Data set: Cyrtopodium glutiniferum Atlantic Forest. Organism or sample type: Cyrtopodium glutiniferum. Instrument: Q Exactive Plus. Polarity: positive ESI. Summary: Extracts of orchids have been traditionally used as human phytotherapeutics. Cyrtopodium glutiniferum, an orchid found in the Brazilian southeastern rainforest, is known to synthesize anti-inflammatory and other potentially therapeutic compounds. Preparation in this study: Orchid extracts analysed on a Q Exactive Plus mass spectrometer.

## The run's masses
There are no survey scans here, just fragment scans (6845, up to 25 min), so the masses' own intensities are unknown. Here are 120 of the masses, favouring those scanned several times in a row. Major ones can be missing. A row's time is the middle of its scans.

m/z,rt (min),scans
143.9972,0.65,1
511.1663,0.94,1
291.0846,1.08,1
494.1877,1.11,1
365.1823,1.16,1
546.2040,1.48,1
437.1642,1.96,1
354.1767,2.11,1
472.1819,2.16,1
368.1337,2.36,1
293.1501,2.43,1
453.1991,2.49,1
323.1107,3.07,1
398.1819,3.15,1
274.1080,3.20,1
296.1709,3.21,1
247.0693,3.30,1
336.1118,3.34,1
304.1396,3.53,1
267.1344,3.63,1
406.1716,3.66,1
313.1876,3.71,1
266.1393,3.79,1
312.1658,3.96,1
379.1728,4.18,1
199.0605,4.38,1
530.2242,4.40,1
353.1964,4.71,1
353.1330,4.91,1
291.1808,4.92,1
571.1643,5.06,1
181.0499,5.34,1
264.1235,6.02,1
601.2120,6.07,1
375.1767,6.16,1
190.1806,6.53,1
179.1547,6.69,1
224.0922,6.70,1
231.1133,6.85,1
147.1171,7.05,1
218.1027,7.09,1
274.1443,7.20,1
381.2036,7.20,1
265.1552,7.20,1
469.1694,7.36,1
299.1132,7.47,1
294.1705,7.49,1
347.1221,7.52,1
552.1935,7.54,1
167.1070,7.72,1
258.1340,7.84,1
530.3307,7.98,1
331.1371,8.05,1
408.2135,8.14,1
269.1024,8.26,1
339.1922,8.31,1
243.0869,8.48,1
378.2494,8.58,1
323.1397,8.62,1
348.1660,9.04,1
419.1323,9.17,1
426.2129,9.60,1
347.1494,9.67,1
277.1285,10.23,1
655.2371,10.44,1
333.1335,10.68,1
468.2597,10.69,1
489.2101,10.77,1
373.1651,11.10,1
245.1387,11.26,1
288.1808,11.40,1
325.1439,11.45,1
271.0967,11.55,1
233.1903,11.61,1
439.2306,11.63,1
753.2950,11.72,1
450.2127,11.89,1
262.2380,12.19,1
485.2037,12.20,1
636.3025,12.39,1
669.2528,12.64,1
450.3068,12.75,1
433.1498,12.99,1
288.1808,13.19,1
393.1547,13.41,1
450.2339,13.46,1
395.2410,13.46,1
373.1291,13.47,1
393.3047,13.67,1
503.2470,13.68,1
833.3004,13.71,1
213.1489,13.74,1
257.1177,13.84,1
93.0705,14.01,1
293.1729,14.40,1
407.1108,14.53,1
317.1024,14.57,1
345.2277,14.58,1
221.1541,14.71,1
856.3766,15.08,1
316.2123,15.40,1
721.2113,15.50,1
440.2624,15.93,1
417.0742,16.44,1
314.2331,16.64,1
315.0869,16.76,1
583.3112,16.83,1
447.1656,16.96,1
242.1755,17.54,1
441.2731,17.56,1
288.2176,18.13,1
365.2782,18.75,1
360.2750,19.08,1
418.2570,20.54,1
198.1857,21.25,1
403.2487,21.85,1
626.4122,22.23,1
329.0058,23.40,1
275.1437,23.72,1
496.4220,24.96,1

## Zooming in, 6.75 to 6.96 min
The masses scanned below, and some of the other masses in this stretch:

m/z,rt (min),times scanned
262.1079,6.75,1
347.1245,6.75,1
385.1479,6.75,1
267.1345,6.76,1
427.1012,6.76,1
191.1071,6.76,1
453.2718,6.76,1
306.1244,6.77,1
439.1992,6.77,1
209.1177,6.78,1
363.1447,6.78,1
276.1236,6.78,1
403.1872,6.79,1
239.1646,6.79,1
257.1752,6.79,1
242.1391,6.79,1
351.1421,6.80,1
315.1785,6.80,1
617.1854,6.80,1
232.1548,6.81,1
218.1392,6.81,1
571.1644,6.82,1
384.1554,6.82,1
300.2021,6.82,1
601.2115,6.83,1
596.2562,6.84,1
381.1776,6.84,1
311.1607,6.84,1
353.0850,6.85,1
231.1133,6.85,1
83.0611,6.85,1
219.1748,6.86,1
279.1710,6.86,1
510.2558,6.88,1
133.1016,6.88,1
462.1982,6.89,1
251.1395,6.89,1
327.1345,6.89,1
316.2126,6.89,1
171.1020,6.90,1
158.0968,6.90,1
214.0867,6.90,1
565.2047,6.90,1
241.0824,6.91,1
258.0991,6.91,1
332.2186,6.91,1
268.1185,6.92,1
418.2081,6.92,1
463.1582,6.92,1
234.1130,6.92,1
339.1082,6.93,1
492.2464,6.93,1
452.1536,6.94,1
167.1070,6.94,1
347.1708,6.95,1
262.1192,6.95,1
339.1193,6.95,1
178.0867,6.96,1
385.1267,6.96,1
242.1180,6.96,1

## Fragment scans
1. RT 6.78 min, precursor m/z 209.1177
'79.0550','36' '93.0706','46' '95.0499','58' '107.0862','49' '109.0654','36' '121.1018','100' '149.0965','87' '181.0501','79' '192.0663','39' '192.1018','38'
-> Ion formula C12H17O3+; adduct and structure open.
Peaks:
- m/z 149.0965 C10H13O+ (loss of C2H4O2)
- m/z 121.1018 C9H13+ (loss of C3H4O3)
- m/z 109.0654 C7H9O+
- m/z 107.0862 C8H11+
- m/z 95.0499 C6H7O+
- m/z 93.0706 C7H9+
- m/z 79.0550 C6H7+

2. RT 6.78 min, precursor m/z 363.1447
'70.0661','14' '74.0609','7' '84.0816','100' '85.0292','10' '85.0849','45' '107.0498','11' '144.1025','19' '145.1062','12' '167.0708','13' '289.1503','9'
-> Low-mass fragments fit 144.1025 C7H14NO2+, 107.0498 C7H7O+, 85.0292 C4H5O2+, 84.0816 C5H10N+, 74.0609 C3H8NO+. Formula: undetermined. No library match.

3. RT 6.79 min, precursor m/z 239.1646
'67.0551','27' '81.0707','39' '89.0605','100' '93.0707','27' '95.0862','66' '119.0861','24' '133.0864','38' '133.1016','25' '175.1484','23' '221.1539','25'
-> Ion formula C14H23O3+; adduct and structure open.
Peaks:
- m/z 221.1539 C14H21O2+ (loss of H2O)
- m/z 175.1484 C13H19+ (loss of CH2O2 + H2O)
- m/z 133.1016 C10H13+
- m/z 119.0861 C9H11+
- m/z 95.0862 C7H11+
- m/z 93.0707 C7H9+
- m/z 81.0707 C6H9+
- m/z 67.0551 C5H7+

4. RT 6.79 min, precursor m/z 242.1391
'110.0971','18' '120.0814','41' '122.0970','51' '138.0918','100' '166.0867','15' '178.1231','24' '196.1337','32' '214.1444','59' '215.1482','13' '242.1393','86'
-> Ion C12H20NO4+, likely [M+H]+ of C12H19NO4; structure open.
Peaks:
- m/z 242.1393 C12H20NO4+ precursor
- m/z 214.1444 C11H20NO3+ (loss of CO)
- m/z 196.1337 C11H18NO2+ (loss of CH2O2)
- m/z 178.1231 C11H16NO+ (loss of CH2O2 + H2O)
- m/z 166.0867 C9H12NO2+ (loss of C3H8O2)
- m/z 138.0918 C8H12NO+
- m/z 122.0970 C8H12N+
- m/z 120.0814 C8H10N+
- m/z 110.0971 C7H12N+

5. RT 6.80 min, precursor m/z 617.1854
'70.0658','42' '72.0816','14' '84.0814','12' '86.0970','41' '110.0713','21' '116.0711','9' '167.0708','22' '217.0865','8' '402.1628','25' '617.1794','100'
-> Low-mass fragments fit 116.0711 C5H10NO2+, 86.0970 C5H12N+, 84.0814 C5H10N+, 72.0816 C4H10N+, 70.0658 C4H8N+. Formula: undetermined. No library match.

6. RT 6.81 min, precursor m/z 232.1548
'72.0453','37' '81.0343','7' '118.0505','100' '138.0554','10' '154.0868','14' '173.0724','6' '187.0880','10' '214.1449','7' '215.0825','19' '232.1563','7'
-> Ion formula C11H22NO4+; adduct and structure open.
Peaks:
- m/z 232.1563 C11H22NO4+ precursor
- m/z 214.1449 C11H20NO3+ (loss of H2O)
- m/z 154.0868 C8H12NO2+
- m/z 118.0505 C4H8NO3+
- m/z 81.0343 C5H5O+
- m/z 72.0453 C3H6NO+

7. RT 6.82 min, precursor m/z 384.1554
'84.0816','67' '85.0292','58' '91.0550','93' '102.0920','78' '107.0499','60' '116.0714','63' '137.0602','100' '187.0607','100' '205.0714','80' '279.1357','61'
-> Low-mass fragments fit 116.0714 C5H10NO2+, 107.0499 C7H7O+, 102.0920 C5H12NO+, 91.0550 C7H7+, 85.0292 C4H5O2+, 84.0816 C5H10N+. Formula: undetermined. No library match.

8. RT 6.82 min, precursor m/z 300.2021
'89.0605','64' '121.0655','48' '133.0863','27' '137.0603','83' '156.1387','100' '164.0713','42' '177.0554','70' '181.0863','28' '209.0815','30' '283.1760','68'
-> Best ion formula, uncertain: C12H30NO7+.
Possible structures for C12H26O7 [M+NH4]+ (probability):
- Hexaethylene glycol, OCCOCCOCCOCCOCCOCCO: 0.28
- none of these: 0.72
Peaks:
- m/z 283.1760 C12H27O7+ (loss of NH3)
- m/z 156.1387 C9H18NO+
- m/z 137.0603 C8H9O2+
- m/z 133.0863 C6H13O3+
- m/z 121.0655 C8H9O+
- m/z 89.0605 C4H9O2+

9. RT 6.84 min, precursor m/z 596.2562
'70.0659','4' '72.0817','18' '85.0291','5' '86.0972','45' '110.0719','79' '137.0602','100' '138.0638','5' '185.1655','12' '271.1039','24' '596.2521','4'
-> Low-mass fragments fit 110.0719 C5H8N3+, 86.0972 C5H12N+, 85.0291 C4H5O2+. Formula: undetermined. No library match.

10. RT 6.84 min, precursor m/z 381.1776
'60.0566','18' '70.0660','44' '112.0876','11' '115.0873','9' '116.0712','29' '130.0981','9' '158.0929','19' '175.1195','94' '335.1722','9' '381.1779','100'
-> Ion C17H25N4O6+, likely [M+H]+ of C17H24N4O6; structure open. Likely class: Carboxylic acids and derivatives.
Possible structures for C17H24N4O6 [M+H]+ (probability):
- N=C(N)NCCCC(NC(=O)CC(O)(Cc1ccccc1)C(=O)O)C(=O)O (in silico): 0.14
- none of these: 0.86
Peaks:
- m/z 381.1779 C17H25N4O6+ precursor
- m/z 335.1722 C16H23N4O4+ (loss of CH2O2)
- m/z 175.1195 C6H15N4O2+
- m/z 158.0929 C6H12N3O2+
- m/z 130.0981 C5H12N3O+
- m/z 116.0712 C5H10NO2+
- m/z 115.0873 C5H11N2O+
- m/z 112.0876 C5H10N3+
- m/z 70.0660 C4H8N+

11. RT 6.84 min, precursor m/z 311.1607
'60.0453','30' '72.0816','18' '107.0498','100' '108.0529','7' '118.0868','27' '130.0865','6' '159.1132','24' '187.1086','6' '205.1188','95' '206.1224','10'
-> Ion C15H23N2O5+, likely [M+H]+ of C15H22N2O5; structure open. Likely class: Carboxylic acids and derivatives.
Peaks:
- m/z 205.1188 C8H17N2O4+
- m/z 187.1086 C8H15N2O3+
- m/z 159.1132 C7H15N2O2+
- m/z 130.0865 C6H12NO2+
- m/z 118.0868 C5H12NO2+
- m/z 107.0498 C7H7O+
- m/z 72.0816 C4H10N+
- m/z 60.0453 C2H6NO+

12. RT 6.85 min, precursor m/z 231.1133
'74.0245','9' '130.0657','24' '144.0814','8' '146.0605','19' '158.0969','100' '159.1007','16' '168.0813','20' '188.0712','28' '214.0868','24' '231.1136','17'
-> [M+H]+, C13H14N2O2, C1c2c([nH]c3ccccc23)C(C)NC1C(=O)O, Tetrahydroharman-3-carboxylic acid [level 2]. Belongs to Alkaloids and derivatives / Harmala alkaloids.
Peaks:
- m/z 231.1136 C13H15N2O2+ precursor
- m/z 214.0868 C13H12NO2+ (loss of NH3)
- m/z 188.0712 C11H10NO2+ (loss of C2H5N)
- m/z 168.0813 C12H10N+ (loss of CH5NO2)
- m/z 158.0969 C11H12N+ (loss of C2H3NO2)
- m/z 146.0605 C9H8NO+ (loss of C4H7NO)
- m/z 144.0814 C10H10N+ (loss of C3H5NO2)
- m/z 130.0657 C9H8N+ indolylmethyl (quinolinium)
- m/z 74.0245 C2H4NO2+

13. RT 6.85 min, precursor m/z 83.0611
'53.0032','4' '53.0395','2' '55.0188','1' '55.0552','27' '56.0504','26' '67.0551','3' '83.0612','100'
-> Best ion formula, uncertain: C4H7N2+.

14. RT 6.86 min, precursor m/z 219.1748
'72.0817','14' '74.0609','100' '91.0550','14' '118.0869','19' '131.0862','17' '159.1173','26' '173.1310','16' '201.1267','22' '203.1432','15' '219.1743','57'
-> Ion formula C15H23O+; adduct and structure open.

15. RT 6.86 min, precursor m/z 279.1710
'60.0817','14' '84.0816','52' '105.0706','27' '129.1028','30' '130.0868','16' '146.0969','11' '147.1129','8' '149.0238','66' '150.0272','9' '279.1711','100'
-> Ion C15H23N2O3+, likely [M+H]+ of C15H22N2O3; structure open. Likely class: Carboxylic acids and derivatives.
Peaks:
- m/z 279.1711 C15H23N2O3+ precursor
- m/z 149.0238 C8H5O3+
- m/z 147.1129 C6H15N2O2+
- m/z 146.0969 C10H12N+
- m/z 130.0868 C6H12NO2+
- m/z 129.1028 C6H13N2O+
- m/z 105.0706 C8H9+
- m/z 84.0816 C5H10N+
- m/z 60.0817 C3H10N+

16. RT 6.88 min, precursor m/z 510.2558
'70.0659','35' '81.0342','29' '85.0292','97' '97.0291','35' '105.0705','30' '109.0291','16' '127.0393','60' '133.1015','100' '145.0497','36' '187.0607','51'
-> Ion formula C22H40NO12+; adduct and structure open.
Peaks:
- m/z 187.0607 C8H11O5+
- m/z 145.0497 C6H9O4+
- m/z 133.1015 C10H13+
- m/z 127.0393 C6H7O3+
- m/z 109.0291 C6H5O2+
- m/z 105.0705 C8H9+
- m/z 97.0291 C5H5O2+
- m/z 85.0292 C4H5O2+
- m/z 81.0342 C5H5O+

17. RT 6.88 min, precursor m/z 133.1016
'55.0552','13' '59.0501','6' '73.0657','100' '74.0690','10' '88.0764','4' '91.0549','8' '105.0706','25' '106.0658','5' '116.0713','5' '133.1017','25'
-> Ion formula C10H13+; adduct and structure open. Much of the strong signal is not assigned to this ion.

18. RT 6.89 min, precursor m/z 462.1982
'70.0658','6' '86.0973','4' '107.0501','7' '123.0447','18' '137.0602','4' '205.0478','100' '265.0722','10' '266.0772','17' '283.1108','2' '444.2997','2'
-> Best ion formula, uncertain: C20H32NO11+. Another ion of the same compound would help confirm this.

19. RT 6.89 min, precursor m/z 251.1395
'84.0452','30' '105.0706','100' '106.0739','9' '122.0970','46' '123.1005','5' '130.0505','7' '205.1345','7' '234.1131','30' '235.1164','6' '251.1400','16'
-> Ion C13H19N2O3+, likely [M+H]+ of C13H18N2O3; structure open. Likely class: Carboxylic acids and derivatives.
Possible structures for C13H18N2O3 [M+H]+ (probability):
- 2-amino-5-oxo-5-(2-phenylethylamino)pentanoic acid, NC(CCC(=O)NCCc1ccccc1)C(=O)O (in silico): 0.23
- none of these: 0.77
Peaks:
- m/z 251.1400 C13H19N2O3+ precursor
- m/z 234.1131 C13H16NO3+ (loss of NH3)
- m/z 205.1345 C12H17N2O+ (loss of CH2O2)
- m/z 130.0505 C5H8NO3+
- m/z 122.0970 C8H12N+
- m/z 105.0706 C8H9+
- m/z 84.0452 C4H6NO+

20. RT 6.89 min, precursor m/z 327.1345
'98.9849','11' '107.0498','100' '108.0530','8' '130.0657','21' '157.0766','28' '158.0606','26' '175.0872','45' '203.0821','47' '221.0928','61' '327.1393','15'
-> Ion C18H19N2O4+, likely [M+H]+ of C18H18N2O4; structure open.
Peaks:
- m/z 327.1393 C18H19N2O4+ precursor
- m/z 221.0928 C11H13N2O3+
- m/z 203.0821 C11H11N2O2+
- m/z 175.0872 C10H11N2O+
- m/z 158.0606 C10H8NO+
- m/z 157.0766 C10H9N2+
- m/z 130.0657 C9H8N+
- m/z 107.0498 C7H7O+

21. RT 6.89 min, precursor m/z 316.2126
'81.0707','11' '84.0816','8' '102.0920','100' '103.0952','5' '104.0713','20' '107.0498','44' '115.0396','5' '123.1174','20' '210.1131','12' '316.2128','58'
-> Ion C16H30NO5+, likely [M+H]+ of C16H29NO5; structure open.
Possible structures for C16H29NO5 [M+H]+ (probability):
- COC(=O)CCC(=O)OCCN1C(C)(C)CC(O)CC1(C)C: 0.11
- CC1(C)CC(OC(=O)CCCC(=O)O)CC(C)(C)N1CCO (in silico): 0.03
- COC(=O)CCC(=O)OC1CC(C)(C)N(CCO)C(C)(C)C1 (in silico): 0.03
- none of these: 0.83
Peaks:
- m/z 316.2128 C16H30NO5+ precursor
- m/z 123.1174 C9H15+
- m/z 115.0396 C5H7O3+
- m/z 107.0498 C7H7O+
- m/z 104.0713 C4H10NO2+
- m/z 102.0920 C5H12NO+
- m/z 84.0816 C5H10N+
- m/z 81.0707 C6H9+

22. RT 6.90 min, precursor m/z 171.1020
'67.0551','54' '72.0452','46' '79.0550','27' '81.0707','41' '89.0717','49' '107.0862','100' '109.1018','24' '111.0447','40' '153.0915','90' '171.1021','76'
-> Ion C9H15O3+, likely [M+H]+ of C9H14O3; structure open.
Peaks:
- m/z 171.1021 C9H15O3+ precursor
- m/z 153.0915 C9H13O2+ (loss of H2O)
- m/z 111.0447 C6H7O2+ (loss of C3H8O)
- m/z 109.1018 C8H13+ (loss of CH2O3)
- m/z 107.0862 C8H11+ (loss of CH2O2 + H2O)
- m/z 81.0707 C6H9+ (loss of C3H6O3)
- m/z 79.0550 C6H7+ (loss of C3H8O3)
- m/z 67.0551 C5H7+

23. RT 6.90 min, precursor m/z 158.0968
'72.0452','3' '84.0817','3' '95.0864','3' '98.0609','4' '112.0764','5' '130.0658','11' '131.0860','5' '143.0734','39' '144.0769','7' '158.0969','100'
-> Ion formula C11H12N+; adduct and structure open. Possibly formed in the source.
Peaks:
- m/z 158.0969 C11H12N+ precursor
- m/z 143.0734 C10H9N+•
- m/z 131.0860 C10H11+ (loss of HCN)
- m/z 130.0658 C9H8N+ (loss of C2H4)

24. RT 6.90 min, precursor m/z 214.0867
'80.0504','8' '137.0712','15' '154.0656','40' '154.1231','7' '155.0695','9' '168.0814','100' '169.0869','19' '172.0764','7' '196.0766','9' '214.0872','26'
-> Elutes with scan 12, and the two masses fit one molecule, C13H14N2O2, as [M+H]+ there and [M+H-NH3]+ here. The ion is then C13H12NO2+.
Peaks:
- m/z 214.0872 C13H12NO2+ precursor
- m/z 196.0766 C13H10NO+ (loss of H2O)
- m/z 172.0764 C11H10NO+ (loss of C2H2O)
- m/z 168.0814 C12H10N+ (loss of CH2O2)
- m/z 154.0656 C11H8N+ (loss of C2H4O2)
- m/z 80.0504 C5H6N+

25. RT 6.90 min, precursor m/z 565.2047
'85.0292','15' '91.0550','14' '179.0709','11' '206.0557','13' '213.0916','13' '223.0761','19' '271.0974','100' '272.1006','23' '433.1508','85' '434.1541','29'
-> Low-mass fragments fit 91.0550 C7H7+, 85.0292 C4H5O2+. Formula: undetermined. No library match.

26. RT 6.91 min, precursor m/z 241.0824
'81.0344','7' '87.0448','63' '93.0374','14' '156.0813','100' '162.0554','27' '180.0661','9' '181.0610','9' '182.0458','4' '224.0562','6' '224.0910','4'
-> Best ion formula, uncertain: C10H13N2O5+. This spectrum alone may not be enough to confirm it. Much of the strong signal is not assigned to this ion.

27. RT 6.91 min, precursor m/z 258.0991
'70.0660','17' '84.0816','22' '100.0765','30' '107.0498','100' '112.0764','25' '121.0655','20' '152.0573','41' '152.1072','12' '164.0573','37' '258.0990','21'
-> Ion C12H12N5O2+, likely [M+H]+ of C12H11N5O2; structure open.
Peaks:
- m/z 258.0990 C12H12N5O2+ precursor
- m/z 164.0573 C6H6N5O+ (loss of C6H6O)
- m/z 152.0573 C5H6N5O+
- m/z 121.0655 C8H9O+
- m/z 107.0498 C7H7O+
- m/z 70.0660 C4H8N+

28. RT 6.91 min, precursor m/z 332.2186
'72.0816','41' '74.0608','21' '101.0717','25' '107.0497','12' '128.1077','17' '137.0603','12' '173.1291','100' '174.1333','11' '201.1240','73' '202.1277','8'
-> Ion C15H30N3O5+, likely [M+H]+ of C15H29N3O5; structure open.
Possible structures for C15H29N3O5 [M+H]+ (probability):
- Thr-Val-Leu, CC(C)CC(NC(=O)C(NC(=O)C(N)C(C)O)C(C)C)C(=O)O: 0.20
- Thr-Val-Ile, CCC(C)C(NC(=O)C(NC(=O)C(N)C(C)O)C(C)C)C(=O)O: 0.14
- none of these: 0.66
Peaks:
- m/z 201.1240 C9H17N2O3+
- m/z 173.1291 C8H17N2O2+
- m/z 137.0603 C8H9O2+
- m/z 128.1077 C7H14NO+
- m/z 107.0497 C7H7O+
- m/z 101.0717 C4H9N2O+
- m/z 74.0608 C3H8NO+
- m/z 72.0816 C4H10N+

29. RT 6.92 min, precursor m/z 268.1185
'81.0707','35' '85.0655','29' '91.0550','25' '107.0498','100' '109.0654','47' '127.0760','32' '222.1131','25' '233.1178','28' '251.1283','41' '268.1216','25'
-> Ion C13H18NO5+, likely [M+H]+ of C13H17NO5; structure open.
Peaks:
- m/z 268.1216 C13H18NO5+ precursor
- m/z 222.1131 C12H16NO3+ (loss of CH2O2)
- m/z 127.0760 C7H11O2+
- m/z 109.0654 C7H9O+
- m/z 107.0498 C7H7O+
- m/z 91.0550 C7H7+
- m/z 85.0655 C5H9O+
- m/z 81.0707 C6H9+

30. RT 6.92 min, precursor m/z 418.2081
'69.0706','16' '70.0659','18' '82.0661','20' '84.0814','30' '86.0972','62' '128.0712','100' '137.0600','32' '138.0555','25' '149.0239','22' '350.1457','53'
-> Best ion formula, uncertain: C19H32NO9+.
Peaks:
- m/z 350.1457 C14H24NO9+ (loss of C5H8)
- m/z 149.0239 C8H5O3+
- m/z 138.0555 C7H8NO2+
- m/z 137.0600 C8H9O2+
- m/z 128.0712 C6H10NO2+
- m/z 86.0972 C5H12N+
- m/z 84.0814 C5H10N+
- m/z 82.0661 C5H8N+
- m/z 70.0659 C4H8N+
- m/z 69.0706 C5H9+

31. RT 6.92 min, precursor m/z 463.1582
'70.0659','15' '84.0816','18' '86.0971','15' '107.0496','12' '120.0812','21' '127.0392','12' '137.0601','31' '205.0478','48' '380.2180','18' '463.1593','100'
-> Low-mass fragments fit 127.0392 C6H7O3+, 120.0812 C8H10N+, 107.0496 C7H7O+, 86.0971 C5H12N+, 84.0816 C5H10N+, 70.0659 C4H8N+. Formula: undetermined. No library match.

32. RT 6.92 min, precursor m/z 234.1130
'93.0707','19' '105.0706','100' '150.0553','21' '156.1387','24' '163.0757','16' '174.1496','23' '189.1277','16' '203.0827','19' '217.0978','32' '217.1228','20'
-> Appears at about the same time as scan 19, and together they fit one molecule, C13H18N2O3, as [M+H]+ there and [M+H-NH3]+ here. The ion is then C13H16NO3+.
Peaks:
- m/z 163.0757 C10H11O2+ (loss of C3H5NO)
- m/z 150.0553 C8H8NO2+ (loss of C5H8O)
- m/z 105.0706 C8H9+
- m/z 93.0707 C7H9+

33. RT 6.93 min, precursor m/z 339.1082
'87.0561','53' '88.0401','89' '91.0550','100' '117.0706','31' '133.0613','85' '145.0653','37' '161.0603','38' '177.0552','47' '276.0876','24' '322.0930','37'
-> Mass differences fit C6H10O5 to 177.0552. Low-mass fragments fit 117.0706 C9H9+, 91.0550 C7H7+, 88.0401 C3H6NO2+, 87.0561 C3H7N2O+. Formula: undetermined. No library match.

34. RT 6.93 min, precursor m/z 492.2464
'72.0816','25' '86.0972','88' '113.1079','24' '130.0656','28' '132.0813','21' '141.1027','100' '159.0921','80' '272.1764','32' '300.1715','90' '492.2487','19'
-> Ion C23H34N5O7+, likely [M+H]+ of C23H33N5O7; structure open. Likely class: Polypeptides.
Possible structures for C23H33N5O7 [M+H]+ (probability):
- CCC(C)C(N)C(=O)NC(Cc1c[nH]c2ccccc12)C(=O)NC(CO)C(=O)NC(CO)C(=O)O (in silico): 0.17
- none of these: 0.83
Peaks:
- m/z 492.2487 C23H34N5O7+ precursor
- m/z 300.1715 C17H22N3O2+
- m/z 272.1764 C16H22N3O+
- m/z 159.0921 C10H11N2+
- m/z 141.1027 C7H13N2O+
- m/z 132.0813 C9H10N+
- m/z 130.0656 C9H8N+
- m/z 113.1079 C6H13N2+
- m/z 86.0972 C5H12N+
- m/z 72.0816 C4H10N+

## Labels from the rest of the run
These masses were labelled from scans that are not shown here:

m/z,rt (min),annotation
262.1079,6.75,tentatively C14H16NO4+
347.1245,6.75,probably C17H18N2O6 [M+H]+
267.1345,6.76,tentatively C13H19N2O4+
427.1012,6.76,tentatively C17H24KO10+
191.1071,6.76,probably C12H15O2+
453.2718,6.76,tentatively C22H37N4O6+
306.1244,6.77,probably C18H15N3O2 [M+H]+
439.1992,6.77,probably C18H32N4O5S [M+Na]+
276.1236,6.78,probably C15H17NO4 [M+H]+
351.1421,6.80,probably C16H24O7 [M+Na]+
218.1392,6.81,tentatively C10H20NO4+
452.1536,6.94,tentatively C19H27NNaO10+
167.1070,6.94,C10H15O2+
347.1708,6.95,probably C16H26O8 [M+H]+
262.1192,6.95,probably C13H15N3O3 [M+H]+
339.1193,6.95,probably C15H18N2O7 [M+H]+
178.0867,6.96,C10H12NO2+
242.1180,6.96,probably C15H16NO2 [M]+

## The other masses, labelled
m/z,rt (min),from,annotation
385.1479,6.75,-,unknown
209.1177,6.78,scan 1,C12H17O3+
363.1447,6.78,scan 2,unknown
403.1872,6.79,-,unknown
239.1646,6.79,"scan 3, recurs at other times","C14H23O3+ (perhaps background, or a peak's tail)"
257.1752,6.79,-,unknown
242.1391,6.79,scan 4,probably C12H19NO4 [M+H]+
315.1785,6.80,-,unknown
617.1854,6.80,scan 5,unknown
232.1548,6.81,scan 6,C11H22NO4+
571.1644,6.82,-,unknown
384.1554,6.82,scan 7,unknown
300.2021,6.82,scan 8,tentatively C12H30NO7+
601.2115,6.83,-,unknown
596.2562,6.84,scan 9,unknown
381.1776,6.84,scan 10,probably C17H24N4O6 [M+H]+
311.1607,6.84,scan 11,probably C15H22N2O5 [M+H]+
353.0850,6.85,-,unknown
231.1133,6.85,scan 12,"putatively Tetrahydroharman-3-carboxylic acid, C13H14N2O2 [M+H]+"
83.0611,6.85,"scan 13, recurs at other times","tentatively C4H7N2+ (perhaps background, or a peak's tail)"
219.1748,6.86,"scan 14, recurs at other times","probably C15H23O+ (perhaps background, or a peak's tail)"
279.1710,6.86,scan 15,probably C15H22N2O3 [M+H]+
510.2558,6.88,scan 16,C22H40NO12+
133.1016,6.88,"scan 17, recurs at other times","probably C10H13+ (the spectrum may be mixed) (perhaps background, or a peak's tail)"
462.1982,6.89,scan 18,tentatively C20H32NO11+
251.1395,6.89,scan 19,probably C13H18N2O3 [M+H]+
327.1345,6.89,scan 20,probably C18H18N2O4 [M+H]+
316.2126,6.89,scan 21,probably C16H29NO5 [M+H]+
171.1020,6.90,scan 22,probably C9H14O3 [M+H]+
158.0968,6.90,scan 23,C11H12N+
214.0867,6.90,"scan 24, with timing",probably [M+H-NH3]+ of the molecule that gives 231.1133 (putatively Tetrahydroharman-3-carboxylic acid)
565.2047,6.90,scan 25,unknown
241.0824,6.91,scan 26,tentatively C10H13N2O5+ (the spectrum may be mixed)
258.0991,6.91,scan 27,probably C12H11N5O2 [M+H]+
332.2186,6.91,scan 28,probably C15H29N3O5 [M+H]+
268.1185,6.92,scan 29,probably C13H17NO5 [M+H]+
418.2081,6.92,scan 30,tentatively C19H32NO9+
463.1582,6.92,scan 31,unknown
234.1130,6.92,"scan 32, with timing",probably [M+H-NH3]+ of the molecule that gives 251.1395 (C13H18N2O3)
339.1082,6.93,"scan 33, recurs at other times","unknown (perhaps background, or a peak's tail)"
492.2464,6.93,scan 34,probably C23H33N5O7 [M+H]+
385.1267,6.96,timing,probably [M+K]+ of the molecule that gives 347.1708 (C16H26O8)

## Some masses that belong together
- At 6.85 min, 2 masses probably come from one molecule, putatively Tetrahydroharman-3-carboxylic acid (C13H14N2O2): 231.1133 [M+H]+ and 214.0867 [M+H-NH3]+.
- At 6.89 min, 2 masses probably come from one molecule, C13H18N2O3: 251.1395 [M+H]+ and 234.1130 [M+H-NH3]+.
- At 6.95 min, 2 masses probably come from one molecule, C16H26O8: 347.1708 [M+H]+ and 385.1267 [M+K]+.